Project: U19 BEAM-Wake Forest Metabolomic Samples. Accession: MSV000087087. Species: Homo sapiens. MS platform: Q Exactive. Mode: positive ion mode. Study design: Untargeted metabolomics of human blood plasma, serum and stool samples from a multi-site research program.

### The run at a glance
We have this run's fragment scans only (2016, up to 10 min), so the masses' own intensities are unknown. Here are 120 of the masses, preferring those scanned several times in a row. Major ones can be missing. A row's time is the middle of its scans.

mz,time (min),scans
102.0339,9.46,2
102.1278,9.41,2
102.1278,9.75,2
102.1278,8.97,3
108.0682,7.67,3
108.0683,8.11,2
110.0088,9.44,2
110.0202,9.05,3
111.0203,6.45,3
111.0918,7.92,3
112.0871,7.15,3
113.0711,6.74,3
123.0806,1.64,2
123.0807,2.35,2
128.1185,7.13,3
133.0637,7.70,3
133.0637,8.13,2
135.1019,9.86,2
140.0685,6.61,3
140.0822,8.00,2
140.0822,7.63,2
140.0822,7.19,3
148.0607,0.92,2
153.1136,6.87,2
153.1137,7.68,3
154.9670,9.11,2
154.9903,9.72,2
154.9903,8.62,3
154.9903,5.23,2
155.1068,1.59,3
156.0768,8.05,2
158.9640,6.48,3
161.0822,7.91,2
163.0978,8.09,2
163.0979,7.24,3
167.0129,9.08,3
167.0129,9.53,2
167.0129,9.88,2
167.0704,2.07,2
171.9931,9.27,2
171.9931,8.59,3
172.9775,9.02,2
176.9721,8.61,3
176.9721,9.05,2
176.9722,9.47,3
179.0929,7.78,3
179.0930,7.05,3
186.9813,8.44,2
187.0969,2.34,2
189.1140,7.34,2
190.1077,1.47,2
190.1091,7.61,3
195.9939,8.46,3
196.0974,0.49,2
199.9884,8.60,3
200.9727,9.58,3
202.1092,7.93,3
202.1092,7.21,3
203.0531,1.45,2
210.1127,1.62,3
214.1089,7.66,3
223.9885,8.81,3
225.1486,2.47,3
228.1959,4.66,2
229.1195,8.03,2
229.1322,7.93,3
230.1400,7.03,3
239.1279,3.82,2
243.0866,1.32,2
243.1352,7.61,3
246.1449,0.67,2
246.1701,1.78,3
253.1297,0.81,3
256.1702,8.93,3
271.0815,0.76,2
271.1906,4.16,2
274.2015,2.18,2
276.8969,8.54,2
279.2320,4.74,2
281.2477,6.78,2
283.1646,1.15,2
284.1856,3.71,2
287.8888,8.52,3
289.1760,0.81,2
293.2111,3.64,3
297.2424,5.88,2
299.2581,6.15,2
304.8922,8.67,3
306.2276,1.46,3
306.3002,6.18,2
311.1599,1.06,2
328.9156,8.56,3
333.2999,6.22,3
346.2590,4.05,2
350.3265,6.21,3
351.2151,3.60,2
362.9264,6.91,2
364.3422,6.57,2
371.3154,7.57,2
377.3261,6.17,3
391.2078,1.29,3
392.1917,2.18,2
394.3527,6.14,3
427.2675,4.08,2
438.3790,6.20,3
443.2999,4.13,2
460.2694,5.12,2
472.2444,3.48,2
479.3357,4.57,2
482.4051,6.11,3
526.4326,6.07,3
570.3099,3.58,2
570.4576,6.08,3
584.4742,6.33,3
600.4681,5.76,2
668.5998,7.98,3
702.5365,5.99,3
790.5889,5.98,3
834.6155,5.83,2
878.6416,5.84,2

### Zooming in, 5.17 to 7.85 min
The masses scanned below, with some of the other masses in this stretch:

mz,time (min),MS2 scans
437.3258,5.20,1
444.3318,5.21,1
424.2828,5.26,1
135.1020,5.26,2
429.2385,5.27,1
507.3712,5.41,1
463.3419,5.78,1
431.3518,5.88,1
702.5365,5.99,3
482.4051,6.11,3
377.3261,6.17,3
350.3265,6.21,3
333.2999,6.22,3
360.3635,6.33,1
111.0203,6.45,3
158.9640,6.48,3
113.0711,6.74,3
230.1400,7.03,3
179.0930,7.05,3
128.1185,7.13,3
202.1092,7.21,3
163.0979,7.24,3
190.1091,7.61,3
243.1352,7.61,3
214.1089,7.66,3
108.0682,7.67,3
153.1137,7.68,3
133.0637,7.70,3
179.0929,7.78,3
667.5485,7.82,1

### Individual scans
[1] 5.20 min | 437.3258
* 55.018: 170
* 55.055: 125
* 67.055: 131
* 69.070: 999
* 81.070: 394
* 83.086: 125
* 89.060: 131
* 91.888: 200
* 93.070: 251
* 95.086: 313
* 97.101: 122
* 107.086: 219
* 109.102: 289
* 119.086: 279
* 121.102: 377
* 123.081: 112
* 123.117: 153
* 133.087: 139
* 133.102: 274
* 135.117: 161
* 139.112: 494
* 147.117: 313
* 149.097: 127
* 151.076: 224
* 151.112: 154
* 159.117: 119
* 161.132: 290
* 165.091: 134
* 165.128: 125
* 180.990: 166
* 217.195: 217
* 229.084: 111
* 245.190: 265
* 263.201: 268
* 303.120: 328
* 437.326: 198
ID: Best ion formula, uncertain: C26H45O5+. Confidence 0.81.
Peak assignments:
  55.018: C3H3O+
  55.055: C4H7+
  67.055: C5H7+
  69.070: C5H9+
  81.070: C6H9+
  83.086: C6H11+
  93.070: C7H9+
  95.086: C7H11+
  97.101: C7H13+
  107.086: C8H11+
  109.102: C8H13+
  119.086: C9H11+
  121.102: C9H13+
  123.081: C8H11O+
  123.117: C9H15+
  133.102: C10H13+
  135.117: C10H15+
  139.112: C9H15O+
  147.117: C11H15+
  149.097: C10H13O+
  151.076: C9H11O2+
  151.112: C10H15O+
  159.117: C12H15+
  161.132: C12H17+
  165.091: C10H13O2+
  165.128: C11H17O+
  217.195: C16H25+
  245.190: C17H25O+
  263.201: C17H27O2+
  437.326: C26H45O5+ precursor

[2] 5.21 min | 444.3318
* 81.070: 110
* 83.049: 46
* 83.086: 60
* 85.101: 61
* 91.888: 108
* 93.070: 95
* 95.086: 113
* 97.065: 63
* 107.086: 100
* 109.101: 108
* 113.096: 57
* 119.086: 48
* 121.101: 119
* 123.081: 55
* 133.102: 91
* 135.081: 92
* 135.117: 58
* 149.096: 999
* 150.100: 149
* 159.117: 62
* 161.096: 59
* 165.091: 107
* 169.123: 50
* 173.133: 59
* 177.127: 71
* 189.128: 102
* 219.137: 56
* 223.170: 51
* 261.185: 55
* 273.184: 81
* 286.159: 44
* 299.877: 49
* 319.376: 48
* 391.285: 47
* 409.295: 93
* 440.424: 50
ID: Best ion formula, uncertain: C24H46NO6+. Confidence 0.58.
Peak assignments:
  81.070: C6H9+
  83.049: C5H7O+
  83.086: C6H11+
  85.101: C6H13+
  93.070: C7H9+
  95.086: C7H11+
  97.065: C6H9O+
  107.086: C8H11+
  109.101: C8H13+
  113.096: C7H13O+
  119.086: C9H11+
  121.101: C9H13+
  123.081: C8H11O+
  133.102: C10H13+
  135.081: C9H11O+
  135.117: C10H15+
  149.096: C10H13O+
  159.117: C12H15+
  161.096: C11H13O+
  165.091: C10H13O2+
  169.123: C10H17O2+
  173.133: C13H17+
  177.127: C12H17O+
  189.128: C13H17O+
  219.137: C14H19O2+
  223.170: C14H23O2+
  391.285: C24H39O4+ loss of 2 H2O + NH3
  409.295: C24H41O5+ loss of H2O + NH3

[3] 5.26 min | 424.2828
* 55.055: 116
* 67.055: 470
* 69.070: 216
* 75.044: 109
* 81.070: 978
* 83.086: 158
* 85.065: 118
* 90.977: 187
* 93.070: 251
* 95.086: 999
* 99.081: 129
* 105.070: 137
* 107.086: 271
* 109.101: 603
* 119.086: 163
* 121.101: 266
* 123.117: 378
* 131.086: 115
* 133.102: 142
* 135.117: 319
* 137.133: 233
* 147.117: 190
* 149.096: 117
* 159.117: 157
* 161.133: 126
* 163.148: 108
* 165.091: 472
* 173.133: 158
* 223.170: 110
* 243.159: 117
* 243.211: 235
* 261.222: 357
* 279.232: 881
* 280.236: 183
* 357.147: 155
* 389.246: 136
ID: Best ion formula, uncertain: C20H43NO6P+. This scan alone may not settle the call. Confidence 0.66.
Peak assignments:
  55.055: C4H7+
  67.055: C5H7+
  69.070: C5H9+
  75.044: C3H7O2+
  81.070: C6H9+
  83.086: C6H11+
  85.065: C5H9O+
  93.070: C7H9+
  95.086: C7H11+
  99.081: C6H11O+
  105.070: C8H9+
  107.086: C8H11+
  109.101: C8H13+
  119.086: C9H11+
  121.101: C9H13+
  123.117: C9H15+
  131.086: C10H11+
  133.102: C10H13+
  135.117: C10H15+
  137.133: C10H17+
  147.117: C11H15+
  149.096: C10H13O+
  159.117: C12H15+
  161.133: C12H17+
  163.148: C12H19+
  165.091: C10H13O2+
  173.133: C13H17+
  223.170: C14H23O2+
  243.211: C18H27+
  261.222: C18H29O+
  279.232: C18H31O2+
  389.246: C20H38O5P+ loss of H2O + NH3

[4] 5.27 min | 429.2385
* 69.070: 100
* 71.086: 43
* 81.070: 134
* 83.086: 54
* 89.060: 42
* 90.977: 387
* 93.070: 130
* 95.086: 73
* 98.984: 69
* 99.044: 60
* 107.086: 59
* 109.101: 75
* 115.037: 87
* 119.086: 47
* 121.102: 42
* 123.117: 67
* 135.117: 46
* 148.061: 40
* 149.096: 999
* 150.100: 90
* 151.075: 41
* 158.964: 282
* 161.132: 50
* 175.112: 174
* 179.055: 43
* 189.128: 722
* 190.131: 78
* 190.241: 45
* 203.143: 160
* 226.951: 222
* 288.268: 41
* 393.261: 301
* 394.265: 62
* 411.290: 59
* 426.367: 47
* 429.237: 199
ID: Neutral losses: HCl to 393.261. Fragments with one fitting formula: 149.096 C10H13O+, 123.117 C9H15+, 109.101 C8H13+, 107.086 C8H11+, 99.044 C5H7O2+, 95.086 C7H11+, 93.070 C7H9+, 83.086 C6H11+, 81.070 C6H9+, 69.070 C5H9+. No formula scored well. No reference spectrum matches.

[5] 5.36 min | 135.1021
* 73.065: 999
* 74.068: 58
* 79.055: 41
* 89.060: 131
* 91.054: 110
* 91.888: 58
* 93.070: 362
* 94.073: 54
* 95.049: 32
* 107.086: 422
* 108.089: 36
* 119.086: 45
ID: [M+H]+ of C6H14O3; a weak lead is 2-(2-Ethoxyethoxy)ethanol, CCOCCOCCO or something close to it. Confidence 0.52. Likely class: Organooxygen compounds.
Peak assignments:
  73.065: C4H9O+ loss of C2H6O2
  89.060: C4H9O2+ loss of C2H6O
Candidates for C6H14O3 [M+H]+, with the chance of each:
  2-(2-Ethoxyethoxy)ethanol, CCOCCOCCO: 0.48
  none of these: 0.52

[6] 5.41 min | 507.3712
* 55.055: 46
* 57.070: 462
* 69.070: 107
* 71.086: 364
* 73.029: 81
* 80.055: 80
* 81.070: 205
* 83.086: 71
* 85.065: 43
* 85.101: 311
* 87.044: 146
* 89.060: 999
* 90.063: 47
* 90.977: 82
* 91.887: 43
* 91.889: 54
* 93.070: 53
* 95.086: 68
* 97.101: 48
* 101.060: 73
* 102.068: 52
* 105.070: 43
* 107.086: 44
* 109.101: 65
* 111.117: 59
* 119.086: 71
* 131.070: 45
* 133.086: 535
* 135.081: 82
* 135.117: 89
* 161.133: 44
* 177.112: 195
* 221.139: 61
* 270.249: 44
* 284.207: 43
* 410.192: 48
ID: Fragments with one fitting formula: 135.117 C10H15+, 135.081 C9H11O+, 133.086 C6H13O3+, 119.086 C9H11+, 111.117 C8H15+, 109.101 C8H13+, 101.060 C5H9O2+, 95.086 C7H11+, 93.070 C7H9+, 89.060 C4H9O2+, 87.044 C4H7O2+, 85.101 C6H13+, 83.086 C6H11+, 81.070 C6H9+, 73.029 C3H5O2+, 71.086 C5H11+, 69.070 C5H9+, 57.070 C4H9+. Often a marker: 133.086 (polyethylene glycol unit), 89.060 (polyethylene glycol unit); isomers are possible. Formula candidates: C27H55O6S+ 0.36. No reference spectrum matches.

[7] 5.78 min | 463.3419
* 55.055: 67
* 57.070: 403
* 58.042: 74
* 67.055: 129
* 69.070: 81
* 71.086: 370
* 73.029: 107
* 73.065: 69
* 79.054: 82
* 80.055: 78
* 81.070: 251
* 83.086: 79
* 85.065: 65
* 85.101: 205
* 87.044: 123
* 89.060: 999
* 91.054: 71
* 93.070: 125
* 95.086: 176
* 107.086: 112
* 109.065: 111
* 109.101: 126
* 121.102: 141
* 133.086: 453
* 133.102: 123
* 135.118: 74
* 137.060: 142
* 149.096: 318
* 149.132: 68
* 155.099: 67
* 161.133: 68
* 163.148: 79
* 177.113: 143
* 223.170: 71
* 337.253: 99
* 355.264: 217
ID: Fragments with one fitting formula: 163.148 C12H19+, 161.133 C12H17+, 149.132 C11H17+, 149.096 C10H13O+, 137.060 C8H9O2+, 135.118 C10H15+, 133.102 C10H13+, 133.086 C6H13O3+, 121.102 C9H13+, 109.101 C8H13+, 109.065 C7H9O+, 107.086 C8H11+, 95.086 C7H11+, 93.070 C7H9+, 91.054 C7H7+, 89.060 C4H9O2+, 87.044 C4H7O2+, 85.101 C6H13+, 85.065 C5H9O+, 83.086 C6H11+, 81.070 C6H9+, 79.054 C6H7+, 73.065 C4H9O+, 73.029 C3H5O2+, 71.086 C5H11+, 69.070 C5H9+, 67.055 C5H7+, 57.070 C4H9+, 55.055 C4H7+. Often a marker: 133.086 (polyethylene glycol unit), 89.060 (polyethylene glycol unit); isomers are possible. No formula scored well. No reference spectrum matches. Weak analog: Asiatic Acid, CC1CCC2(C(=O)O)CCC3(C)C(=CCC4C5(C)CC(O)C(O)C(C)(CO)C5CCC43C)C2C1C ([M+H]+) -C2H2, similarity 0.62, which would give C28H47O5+.

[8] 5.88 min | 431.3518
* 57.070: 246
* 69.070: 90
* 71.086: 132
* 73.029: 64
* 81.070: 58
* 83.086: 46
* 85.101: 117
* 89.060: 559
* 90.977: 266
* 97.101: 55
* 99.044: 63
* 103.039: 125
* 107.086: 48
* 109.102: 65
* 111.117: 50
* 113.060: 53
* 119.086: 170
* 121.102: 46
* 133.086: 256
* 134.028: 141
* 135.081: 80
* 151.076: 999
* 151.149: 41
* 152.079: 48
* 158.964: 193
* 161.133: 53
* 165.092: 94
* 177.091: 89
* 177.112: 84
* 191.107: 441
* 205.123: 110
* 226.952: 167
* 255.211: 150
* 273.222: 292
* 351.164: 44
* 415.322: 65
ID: Best ion formula, uncertain: C28H47O3+. Confidence 0.82.
Peak assignments:
  57.070: C4H9+
  69.070: C5H9+
  71.086: C5H11+
  73.029: C3H5O2+
  81.070: C6H9+
  83.086: C6H11+
  85.101: C6H13+
  97.101: C7H13+
  99.044: C5H7O2+
  103.039: C4H7O3+
  107.086: C8H11+
  109.102: C8H13+
  111.117: C8H15+
  113.060: C6H9O2+
  119.086: C9H11+
  121.102: C9H13+
  135.081: C9H11O+
  151.076: C9H11O2+
  151.149: C11H19+
  161.133: C12H17+
  165.092: C10H13O2+
  177.091: C11H13O2+
  191.107: C12H15O2+
  205.123: C13H17O2+
  255.211: C19H27+
  273.222: C19H29O+
  415.322: C27H43O3+ loss of CH4

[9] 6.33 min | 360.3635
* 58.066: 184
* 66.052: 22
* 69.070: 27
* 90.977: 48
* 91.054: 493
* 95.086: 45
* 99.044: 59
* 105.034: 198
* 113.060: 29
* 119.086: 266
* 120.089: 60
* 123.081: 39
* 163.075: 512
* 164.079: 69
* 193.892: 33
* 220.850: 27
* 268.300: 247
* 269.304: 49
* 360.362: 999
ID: [M]+ of C25H46N: Cetalkonium, CCCCCCCCCCCCCCCC[N+](C)(C)Cc1ccccc1, or an isomer much like it. Confidence 0.95. Likely class: Benzene and substituted derivatives.
Peak assignments:
  58.066: C3H8N+
  69.070: C5H9+
  91.054: C7H7+
  95.086: C7H11+
  119.086: C9H11+
  268.300: C18H38N+ loss of C7H8
  360.362: C25H46N+ precursor

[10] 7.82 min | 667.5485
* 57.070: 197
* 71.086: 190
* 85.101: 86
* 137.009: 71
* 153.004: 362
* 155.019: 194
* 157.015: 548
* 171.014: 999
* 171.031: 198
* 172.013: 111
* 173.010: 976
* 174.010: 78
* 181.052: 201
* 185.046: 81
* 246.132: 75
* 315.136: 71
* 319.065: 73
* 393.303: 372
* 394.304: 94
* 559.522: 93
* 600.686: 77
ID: Fragments with one fitting formula: 85.101 C6H13+, 71.086 C5H11+, 57.070 C4H9+. No formula scored well. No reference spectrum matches.

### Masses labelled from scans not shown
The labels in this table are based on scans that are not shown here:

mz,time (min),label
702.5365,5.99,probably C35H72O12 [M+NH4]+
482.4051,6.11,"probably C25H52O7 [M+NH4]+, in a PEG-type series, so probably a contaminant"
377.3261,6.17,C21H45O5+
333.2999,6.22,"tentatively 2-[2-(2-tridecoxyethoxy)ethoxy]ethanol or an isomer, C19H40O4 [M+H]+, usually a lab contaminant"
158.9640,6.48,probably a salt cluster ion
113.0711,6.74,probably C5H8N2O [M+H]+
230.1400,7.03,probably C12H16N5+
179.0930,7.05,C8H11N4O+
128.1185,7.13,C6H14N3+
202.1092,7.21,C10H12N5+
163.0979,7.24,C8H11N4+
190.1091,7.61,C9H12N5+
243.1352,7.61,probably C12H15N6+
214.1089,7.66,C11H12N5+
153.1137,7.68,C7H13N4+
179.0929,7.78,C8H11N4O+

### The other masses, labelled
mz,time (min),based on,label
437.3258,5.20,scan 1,tentatively C26H45O5+
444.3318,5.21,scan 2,tentatively C24H46NO6+
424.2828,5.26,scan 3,tentatively C20H43NO6P+
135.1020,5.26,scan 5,"tentatively 2-(2-Ethoxyethoxy)ethanol or an isomer, C6H14O3 [M+H]+, usually a lab contaminant"
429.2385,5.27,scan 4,unassigned
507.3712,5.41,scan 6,unassigned
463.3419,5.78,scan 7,unassigned
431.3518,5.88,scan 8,tentatively C28H47O3+
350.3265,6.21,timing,"probably [M+NH4]+ of the molecule that gives 333.2999 (tentatively 2-[2-(2-tridecoxyethoxy)ethoxy]ethanol or an isomer), usually a lab contaminant"
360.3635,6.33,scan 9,"Cetalkonium or an isomer, C25H46N [M]+, usually a lab contaminant"
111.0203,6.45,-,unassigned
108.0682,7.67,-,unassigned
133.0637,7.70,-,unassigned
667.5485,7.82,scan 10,unassigned

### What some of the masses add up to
- At 6.22 min, 2 masses probably come from one molecule, tentatively 2-[2-(2-tridecoxyethoxy)ethoxy]ethanol or an isomer (C19H40O4), usually a lab contaminant: 333.2999 [M+H]+ and 350.3265 [M+NH4]+.